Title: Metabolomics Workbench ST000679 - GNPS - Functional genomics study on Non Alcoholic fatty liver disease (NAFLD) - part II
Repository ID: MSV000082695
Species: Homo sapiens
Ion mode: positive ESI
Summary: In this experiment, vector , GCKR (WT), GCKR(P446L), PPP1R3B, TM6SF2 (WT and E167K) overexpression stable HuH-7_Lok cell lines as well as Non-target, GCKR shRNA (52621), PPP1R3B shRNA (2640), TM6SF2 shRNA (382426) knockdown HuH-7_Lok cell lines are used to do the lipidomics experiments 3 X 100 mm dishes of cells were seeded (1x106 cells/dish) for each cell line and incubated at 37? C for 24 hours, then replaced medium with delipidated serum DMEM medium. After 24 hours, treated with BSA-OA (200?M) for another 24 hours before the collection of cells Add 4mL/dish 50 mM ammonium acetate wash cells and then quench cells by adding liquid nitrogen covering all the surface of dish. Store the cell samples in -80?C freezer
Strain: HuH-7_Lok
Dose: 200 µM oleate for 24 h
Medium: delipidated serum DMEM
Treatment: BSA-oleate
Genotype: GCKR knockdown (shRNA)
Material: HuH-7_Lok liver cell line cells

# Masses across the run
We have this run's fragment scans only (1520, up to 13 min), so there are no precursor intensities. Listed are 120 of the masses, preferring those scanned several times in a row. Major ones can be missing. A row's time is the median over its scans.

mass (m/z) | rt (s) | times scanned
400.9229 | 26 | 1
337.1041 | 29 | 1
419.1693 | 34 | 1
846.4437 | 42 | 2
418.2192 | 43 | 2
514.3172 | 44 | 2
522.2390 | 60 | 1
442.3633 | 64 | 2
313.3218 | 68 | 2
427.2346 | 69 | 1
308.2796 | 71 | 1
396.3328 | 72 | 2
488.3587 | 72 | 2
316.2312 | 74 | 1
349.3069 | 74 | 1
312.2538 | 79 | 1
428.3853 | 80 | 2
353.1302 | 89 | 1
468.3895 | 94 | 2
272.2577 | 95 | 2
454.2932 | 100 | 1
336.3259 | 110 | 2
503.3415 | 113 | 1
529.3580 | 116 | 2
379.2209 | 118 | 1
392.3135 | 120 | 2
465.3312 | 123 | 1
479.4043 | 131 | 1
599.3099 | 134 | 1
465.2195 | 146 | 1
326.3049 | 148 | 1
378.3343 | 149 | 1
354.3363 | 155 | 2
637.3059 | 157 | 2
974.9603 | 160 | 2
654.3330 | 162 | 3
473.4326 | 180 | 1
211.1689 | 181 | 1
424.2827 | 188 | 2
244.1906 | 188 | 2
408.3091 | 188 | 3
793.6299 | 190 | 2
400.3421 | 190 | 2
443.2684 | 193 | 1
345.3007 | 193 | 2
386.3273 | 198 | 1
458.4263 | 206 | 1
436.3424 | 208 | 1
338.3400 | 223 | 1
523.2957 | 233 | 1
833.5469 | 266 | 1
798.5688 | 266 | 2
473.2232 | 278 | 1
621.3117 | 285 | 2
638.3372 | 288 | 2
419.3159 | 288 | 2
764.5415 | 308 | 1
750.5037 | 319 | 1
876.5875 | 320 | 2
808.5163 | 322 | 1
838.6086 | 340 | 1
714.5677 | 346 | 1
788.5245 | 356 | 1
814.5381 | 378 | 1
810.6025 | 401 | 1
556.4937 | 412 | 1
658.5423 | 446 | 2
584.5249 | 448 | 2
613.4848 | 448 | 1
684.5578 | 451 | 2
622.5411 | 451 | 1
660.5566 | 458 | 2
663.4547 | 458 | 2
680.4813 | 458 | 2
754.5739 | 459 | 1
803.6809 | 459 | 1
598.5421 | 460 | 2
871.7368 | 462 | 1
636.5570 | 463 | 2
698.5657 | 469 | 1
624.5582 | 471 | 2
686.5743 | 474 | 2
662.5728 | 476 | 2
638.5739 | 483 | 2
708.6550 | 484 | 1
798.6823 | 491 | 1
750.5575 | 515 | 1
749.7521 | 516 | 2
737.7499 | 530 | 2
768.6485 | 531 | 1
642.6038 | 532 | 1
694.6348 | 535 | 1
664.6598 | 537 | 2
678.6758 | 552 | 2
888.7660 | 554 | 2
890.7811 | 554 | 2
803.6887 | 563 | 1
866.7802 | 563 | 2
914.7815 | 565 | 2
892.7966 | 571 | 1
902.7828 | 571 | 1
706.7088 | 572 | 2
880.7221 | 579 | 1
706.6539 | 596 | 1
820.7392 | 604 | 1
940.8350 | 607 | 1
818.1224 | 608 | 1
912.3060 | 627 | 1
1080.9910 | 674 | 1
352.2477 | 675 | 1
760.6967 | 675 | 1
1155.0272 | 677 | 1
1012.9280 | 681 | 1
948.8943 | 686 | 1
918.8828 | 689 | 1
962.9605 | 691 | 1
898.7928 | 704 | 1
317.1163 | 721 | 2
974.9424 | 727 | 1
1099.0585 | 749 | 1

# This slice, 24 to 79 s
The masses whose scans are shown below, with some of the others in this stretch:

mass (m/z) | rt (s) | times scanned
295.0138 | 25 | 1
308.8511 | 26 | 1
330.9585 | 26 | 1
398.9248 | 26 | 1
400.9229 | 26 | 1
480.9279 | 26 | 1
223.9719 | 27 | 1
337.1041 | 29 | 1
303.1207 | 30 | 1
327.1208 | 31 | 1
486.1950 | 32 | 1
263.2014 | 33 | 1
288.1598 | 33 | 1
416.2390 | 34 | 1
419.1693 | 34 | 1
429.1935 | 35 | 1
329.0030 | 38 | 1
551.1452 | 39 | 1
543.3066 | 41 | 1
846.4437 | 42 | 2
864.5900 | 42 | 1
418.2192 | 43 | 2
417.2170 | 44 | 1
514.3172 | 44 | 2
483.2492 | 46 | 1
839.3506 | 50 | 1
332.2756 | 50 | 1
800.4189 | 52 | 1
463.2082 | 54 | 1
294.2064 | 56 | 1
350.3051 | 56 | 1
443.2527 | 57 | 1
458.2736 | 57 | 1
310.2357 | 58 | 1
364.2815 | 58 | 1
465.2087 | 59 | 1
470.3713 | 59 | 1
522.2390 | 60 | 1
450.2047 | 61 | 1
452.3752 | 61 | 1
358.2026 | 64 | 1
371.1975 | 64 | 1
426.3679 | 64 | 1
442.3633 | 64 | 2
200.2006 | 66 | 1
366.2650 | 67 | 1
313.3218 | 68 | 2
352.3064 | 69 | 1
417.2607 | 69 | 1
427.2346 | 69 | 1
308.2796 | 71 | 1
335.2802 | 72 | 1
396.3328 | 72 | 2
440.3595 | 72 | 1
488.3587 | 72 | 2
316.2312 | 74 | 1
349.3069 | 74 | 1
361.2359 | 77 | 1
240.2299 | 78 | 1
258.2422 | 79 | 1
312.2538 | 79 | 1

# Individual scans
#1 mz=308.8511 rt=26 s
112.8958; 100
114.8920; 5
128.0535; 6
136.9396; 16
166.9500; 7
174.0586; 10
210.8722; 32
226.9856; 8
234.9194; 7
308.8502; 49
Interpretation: Reads as inorganic or metal-containing ion. Confidence 0.80.

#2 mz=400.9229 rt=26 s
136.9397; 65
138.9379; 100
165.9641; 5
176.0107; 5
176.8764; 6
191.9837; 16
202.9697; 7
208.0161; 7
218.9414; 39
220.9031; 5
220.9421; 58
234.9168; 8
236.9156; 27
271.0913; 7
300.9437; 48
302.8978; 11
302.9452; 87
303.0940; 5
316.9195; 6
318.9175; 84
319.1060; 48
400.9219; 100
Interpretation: Reads as inorganic or metal-containing ion. Confidence 0.80.

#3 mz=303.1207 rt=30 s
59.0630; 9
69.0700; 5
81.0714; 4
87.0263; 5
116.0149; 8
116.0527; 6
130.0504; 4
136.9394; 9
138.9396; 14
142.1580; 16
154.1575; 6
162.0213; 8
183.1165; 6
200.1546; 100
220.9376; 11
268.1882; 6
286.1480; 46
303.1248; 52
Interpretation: Composition C15H20NaO5+; not identified further. This ion alone may not settle the call.

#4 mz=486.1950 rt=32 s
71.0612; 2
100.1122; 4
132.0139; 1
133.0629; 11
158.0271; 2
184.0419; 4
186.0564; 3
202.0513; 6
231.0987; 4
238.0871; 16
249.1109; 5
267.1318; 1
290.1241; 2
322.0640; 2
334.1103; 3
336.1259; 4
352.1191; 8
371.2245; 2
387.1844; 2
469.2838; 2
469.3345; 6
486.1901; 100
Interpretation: Low-mass fragments fit 100.1122 C6H14N+.

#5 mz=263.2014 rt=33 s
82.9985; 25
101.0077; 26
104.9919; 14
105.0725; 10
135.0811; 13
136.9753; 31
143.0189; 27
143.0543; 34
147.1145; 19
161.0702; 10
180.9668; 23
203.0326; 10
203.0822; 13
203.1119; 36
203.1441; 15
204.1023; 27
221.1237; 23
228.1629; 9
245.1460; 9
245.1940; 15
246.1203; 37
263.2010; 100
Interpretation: Best ion formula, uncertain: C17H27O2+.

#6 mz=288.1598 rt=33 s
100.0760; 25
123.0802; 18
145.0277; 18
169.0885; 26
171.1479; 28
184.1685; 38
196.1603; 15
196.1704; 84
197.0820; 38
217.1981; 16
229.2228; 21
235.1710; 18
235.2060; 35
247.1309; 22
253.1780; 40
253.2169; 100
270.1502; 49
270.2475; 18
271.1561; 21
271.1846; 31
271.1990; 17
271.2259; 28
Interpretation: Composition C17H22NO3+; not identified further.

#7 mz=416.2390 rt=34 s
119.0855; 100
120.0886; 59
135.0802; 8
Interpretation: Low-mass fragments fit 119.0855 C9H11+. Ranked ion formulas (unconfirmed): C19H34N3O7+, score 0.15.

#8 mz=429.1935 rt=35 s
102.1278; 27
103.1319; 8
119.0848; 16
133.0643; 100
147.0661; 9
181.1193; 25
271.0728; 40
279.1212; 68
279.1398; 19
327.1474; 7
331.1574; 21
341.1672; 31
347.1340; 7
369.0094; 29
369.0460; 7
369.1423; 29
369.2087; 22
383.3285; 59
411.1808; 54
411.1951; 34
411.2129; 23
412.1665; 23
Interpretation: Precursor loses NH3 to 412.1665. Low-mass fragments fit 119.0848 C9H11+, 102.1278 C6H16N+.

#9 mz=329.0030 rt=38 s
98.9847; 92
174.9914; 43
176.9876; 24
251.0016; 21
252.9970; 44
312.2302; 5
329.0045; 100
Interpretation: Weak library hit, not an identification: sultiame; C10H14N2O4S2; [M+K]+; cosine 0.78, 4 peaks.

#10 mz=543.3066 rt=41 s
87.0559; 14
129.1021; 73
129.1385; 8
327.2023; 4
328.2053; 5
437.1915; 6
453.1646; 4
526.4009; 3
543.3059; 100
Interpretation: Low-mass fragments fit 129.1385 C7H17N2+, 87.0559 C3H7N2O+.

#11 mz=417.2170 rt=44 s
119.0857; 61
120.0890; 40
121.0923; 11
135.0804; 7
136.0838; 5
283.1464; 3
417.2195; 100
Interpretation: Low-mass fragments fit 119.0857 C9H11+. Ranked ion formulas (unconfirmed): C18H33N4O5S+, score 0.10.

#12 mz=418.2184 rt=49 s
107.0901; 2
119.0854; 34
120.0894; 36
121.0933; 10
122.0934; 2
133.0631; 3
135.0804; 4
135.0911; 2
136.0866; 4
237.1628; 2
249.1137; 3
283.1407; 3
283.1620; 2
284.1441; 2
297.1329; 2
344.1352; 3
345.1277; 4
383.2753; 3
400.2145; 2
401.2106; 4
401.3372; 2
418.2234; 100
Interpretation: Low-mass fragments fit 136.0866 C7H10N3+, 135.0804 C9H11O+, 119.0854 C9H11+. Ranked ion formulas (unconfirmed): C18H32N3O8+, score 0.09.

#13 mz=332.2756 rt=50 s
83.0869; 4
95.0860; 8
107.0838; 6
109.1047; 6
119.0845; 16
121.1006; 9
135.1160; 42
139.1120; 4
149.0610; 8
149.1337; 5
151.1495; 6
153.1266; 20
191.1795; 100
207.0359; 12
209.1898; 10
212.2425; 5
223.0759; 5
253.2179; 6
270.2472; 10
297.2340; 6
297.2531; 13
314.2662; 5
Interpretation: Low-mass fragments fit 121.1006 C9H13+, 95.0860 C7H11+.

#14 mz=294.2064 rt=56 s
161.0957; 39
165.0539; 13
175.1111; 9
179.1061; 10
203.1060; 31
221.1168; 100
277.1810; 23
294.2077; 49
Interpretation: Composition C17H28NO3+; not identified further. Confidence 1.00. Class: Benzene and substituted derivatives.
Peaks: 294.2077 precursor; 277.1810 C17H25O3+; 221.1168 C13H17O3+; 179.1061 C11H15O2+; 175.1111 C12H15O+; 165.0539 C9H9O3+; 161.0957 C11H13O+

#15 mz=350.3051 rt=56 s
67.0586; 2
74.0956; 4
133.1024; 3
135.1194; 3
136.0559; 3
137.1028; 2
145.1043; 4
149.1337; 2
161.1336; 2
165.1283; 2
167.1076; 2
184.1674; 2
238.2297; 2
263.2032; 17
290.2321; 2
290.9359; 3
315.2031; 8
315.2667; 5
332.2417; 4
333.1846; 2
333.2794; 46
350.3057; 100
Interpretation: Composition C22H40NO2+; not identified further. Confidence 0.97.
Peaks: 350.3057 precursor; 333.2794 C22H37O2+; 167.1076 C10H15O2+; 165.1283 C11H17O+; 74.0956 C4H12N+

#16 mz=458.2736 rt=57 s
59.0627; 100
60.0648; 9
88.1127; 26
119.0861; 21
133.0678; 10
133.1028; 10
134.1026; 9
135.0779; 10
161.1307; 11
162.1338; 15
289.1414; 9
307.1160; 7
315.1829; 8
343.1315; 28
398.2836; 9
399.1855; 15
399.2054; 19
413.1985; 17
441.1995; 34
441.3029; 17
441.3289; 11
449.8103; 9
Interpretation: Low-mass fragments fit 119.0861 C9H11+, 88.1127 C5H14N+.

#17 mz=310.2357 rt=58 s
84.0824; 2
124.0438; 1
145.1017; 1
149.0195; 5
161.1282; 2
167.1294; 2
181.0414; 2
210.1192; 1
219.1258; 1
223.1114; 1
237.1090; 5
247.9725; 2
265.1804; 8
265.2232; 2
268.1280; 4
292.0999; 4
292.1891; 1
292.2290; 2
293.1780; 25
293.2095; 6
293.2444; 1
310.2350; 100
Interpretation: Best ion formula, uncertain: C16H33NNaO3+. This ion alone may not settle the call.

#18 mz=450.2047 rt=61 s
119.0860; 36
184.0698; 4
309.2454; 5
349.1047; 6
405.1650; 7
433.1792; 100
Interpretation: Precursor loses NH3 to 433.1792. Low-mass fragments fit 119.0860 C9H11+. Ranked ion formulas (unconfirmed): C24H33ClNO5+, score 0.11.

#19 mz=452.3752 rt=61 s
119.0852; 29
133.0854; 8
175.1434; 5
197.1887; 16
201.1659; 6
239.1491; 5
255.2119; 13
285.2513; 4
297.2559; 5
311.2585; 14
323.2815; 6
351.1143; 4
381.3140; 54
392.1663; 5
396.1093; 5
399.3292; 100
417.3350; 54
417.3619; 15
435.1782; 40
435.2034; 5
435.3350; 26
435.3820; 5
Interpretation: Best ion formula, uncertain: C27H50NO4+.

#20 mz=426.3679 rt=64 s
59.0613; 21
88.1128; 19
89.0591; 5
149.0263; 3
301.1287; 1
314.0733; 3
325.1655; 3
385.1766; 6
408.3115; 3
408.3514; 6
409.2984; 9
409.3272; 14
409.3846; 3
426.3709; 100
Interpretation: Low-mass fragments fit 89.0591 C4H9O2+, 88.1128 C5H14N+. Often a marker: 89.0591 (polyethylene glycol unit); isomers are possible.

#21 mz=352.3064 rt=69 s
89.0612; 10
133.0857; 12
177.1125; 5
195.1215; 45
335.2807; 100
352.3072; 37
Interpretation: Composition C18H42NO5+; not identified further. This ion alone may not settle the call. Confidence 0.92.
Peaks: 352.3072 precursor; 335.2807 C18H39O5+

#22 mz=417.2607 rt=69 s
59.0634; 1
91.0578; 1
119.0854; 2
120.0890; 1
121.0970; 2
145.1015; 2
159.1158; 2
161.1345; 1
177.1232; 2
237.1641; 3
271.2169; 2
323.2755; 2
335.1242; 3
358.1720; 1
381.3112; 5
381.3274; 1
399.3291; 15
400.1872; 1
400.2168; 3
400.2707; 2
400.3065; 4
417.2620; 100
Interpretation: Low-mass fragments fit 145.1015 C11H13+, 121.0970 C4H13N2O2+, 119.0854 C9H11+.

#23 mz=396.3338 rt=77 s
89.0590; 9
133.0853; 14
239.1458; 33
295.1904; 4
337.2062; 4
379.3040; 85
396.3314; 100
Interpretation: Tentatively 2-[2-[2-[2-(2-decoxyethoxy)ethoxy]ethoxy]ethoxy]ethanol, CCCCCCCCCCOCCOCCOCCOCCOCCO or a related isomer (C20H42O6, [M+NH4]+). Confidence 0.53. Class: Organooxygen compounds. This scan alone may not settle the call.
Peaks: 396.3314 precursor; 379.3040 C20H43O6+; 133.0853 C6H13O3+; 89.0590 C4H9O2+

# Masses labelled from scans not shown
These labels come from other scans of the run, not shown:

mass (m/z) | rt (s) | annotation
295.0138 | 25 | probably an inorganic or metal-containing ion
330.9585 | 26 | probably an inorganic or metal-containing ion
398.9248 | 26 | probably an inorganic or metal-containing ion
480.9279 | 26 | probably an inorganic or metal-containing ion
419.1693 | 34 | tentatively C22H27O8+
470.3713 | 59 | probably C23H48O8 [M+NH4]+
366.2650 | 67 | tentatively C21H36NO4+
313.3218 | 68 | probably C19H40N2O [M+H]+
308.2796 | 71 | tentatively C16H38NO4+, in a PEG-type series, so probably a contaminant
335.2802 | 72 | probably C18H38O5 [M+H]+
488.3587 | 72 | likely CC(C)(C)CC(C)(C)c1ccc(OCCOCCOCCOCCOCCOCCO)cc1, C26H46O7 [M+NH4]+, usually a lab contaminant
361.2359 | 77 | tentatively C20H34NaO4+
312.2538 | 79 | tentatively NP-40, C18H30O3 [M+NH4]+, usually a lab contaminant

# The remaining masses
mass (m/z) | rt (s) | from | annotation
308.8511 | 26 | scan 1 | probably an inorganic or metal-containing ion
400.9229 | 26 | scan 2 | probably an inorganic or metal-containing ion
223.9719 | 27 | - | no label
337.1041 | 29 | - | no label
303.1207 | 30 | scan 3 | probably C15H20NaO5+
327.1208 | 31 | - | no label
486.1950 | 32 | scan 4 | no label
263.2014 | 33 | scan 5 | tentatively C17H27O2+
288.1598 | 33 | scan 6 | probably C17H22NO3+
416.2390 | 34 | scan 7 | no label
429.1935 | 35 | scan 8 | no label
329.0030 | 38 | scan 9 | no label
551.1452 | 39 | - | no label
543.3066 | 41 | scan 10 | no label
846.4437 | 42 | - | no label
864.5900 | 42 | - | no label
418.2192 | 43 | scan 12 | no label
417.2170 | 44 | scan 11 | no label
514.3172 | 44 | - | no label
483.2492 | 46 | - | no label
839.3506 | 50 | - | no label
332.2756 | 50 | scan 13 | no label
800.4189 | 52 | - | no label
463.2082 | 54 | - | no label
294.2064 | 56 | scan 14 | C17H28NO3+
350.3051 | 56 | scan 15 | C22H40NO2+
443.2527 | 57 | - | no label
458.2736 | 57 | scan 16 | no label
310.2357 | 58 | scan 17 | tentatively C16H33NNaO3+
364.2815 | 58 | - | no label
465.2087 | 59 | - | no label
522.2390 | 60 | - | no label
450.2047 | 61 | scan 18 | no label
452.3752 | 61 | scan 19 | tentatively C27H50NO4+
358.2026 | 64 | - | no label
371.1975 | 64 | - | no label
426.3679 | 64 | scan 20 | no label
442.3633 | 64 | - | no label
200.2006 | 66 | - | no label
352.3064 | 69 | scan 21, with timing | probably [M+NH4]+ of the molecule that gives 335.2802 (C18H38O5)
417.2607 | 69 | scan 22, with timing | probably [M+K]+ of the molecule that gives 396.3328 (C20H42O6), usually a lab contaminant
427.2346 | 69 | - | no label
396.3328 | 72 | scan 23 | tentatively 2-[2-[2-[2-(2-decoxyethoxy)ethoxy]ethoxy]ethoxy]ethanol or an isomer, C20H42O6 [M+NH4]+, usually a lab contaminant
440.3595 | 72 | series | probably a PEG-type polymer or detergent, one of a series 44.026 Da apart in neutral mass
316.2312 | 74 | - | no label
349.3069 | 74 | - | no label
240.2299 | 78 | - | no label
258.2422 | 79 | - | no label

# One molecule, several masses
- At 72 s, 2 masses probably come from one molecule, C18H38O5: 335.2802 [M+H]+ and 352.3064 [M+NH4]+.
- At 72 s, 2 masses probably come from one molecule, tentatively 2-[2-[2-[2-(2-decoxyethoxy)ethoxy]ethoxy]ethoxy]ethanol or an isomer (C20H42O6), usually a lab contaminant: 396.3328 [M+NH4]+ and 417.2607 [M+K]+.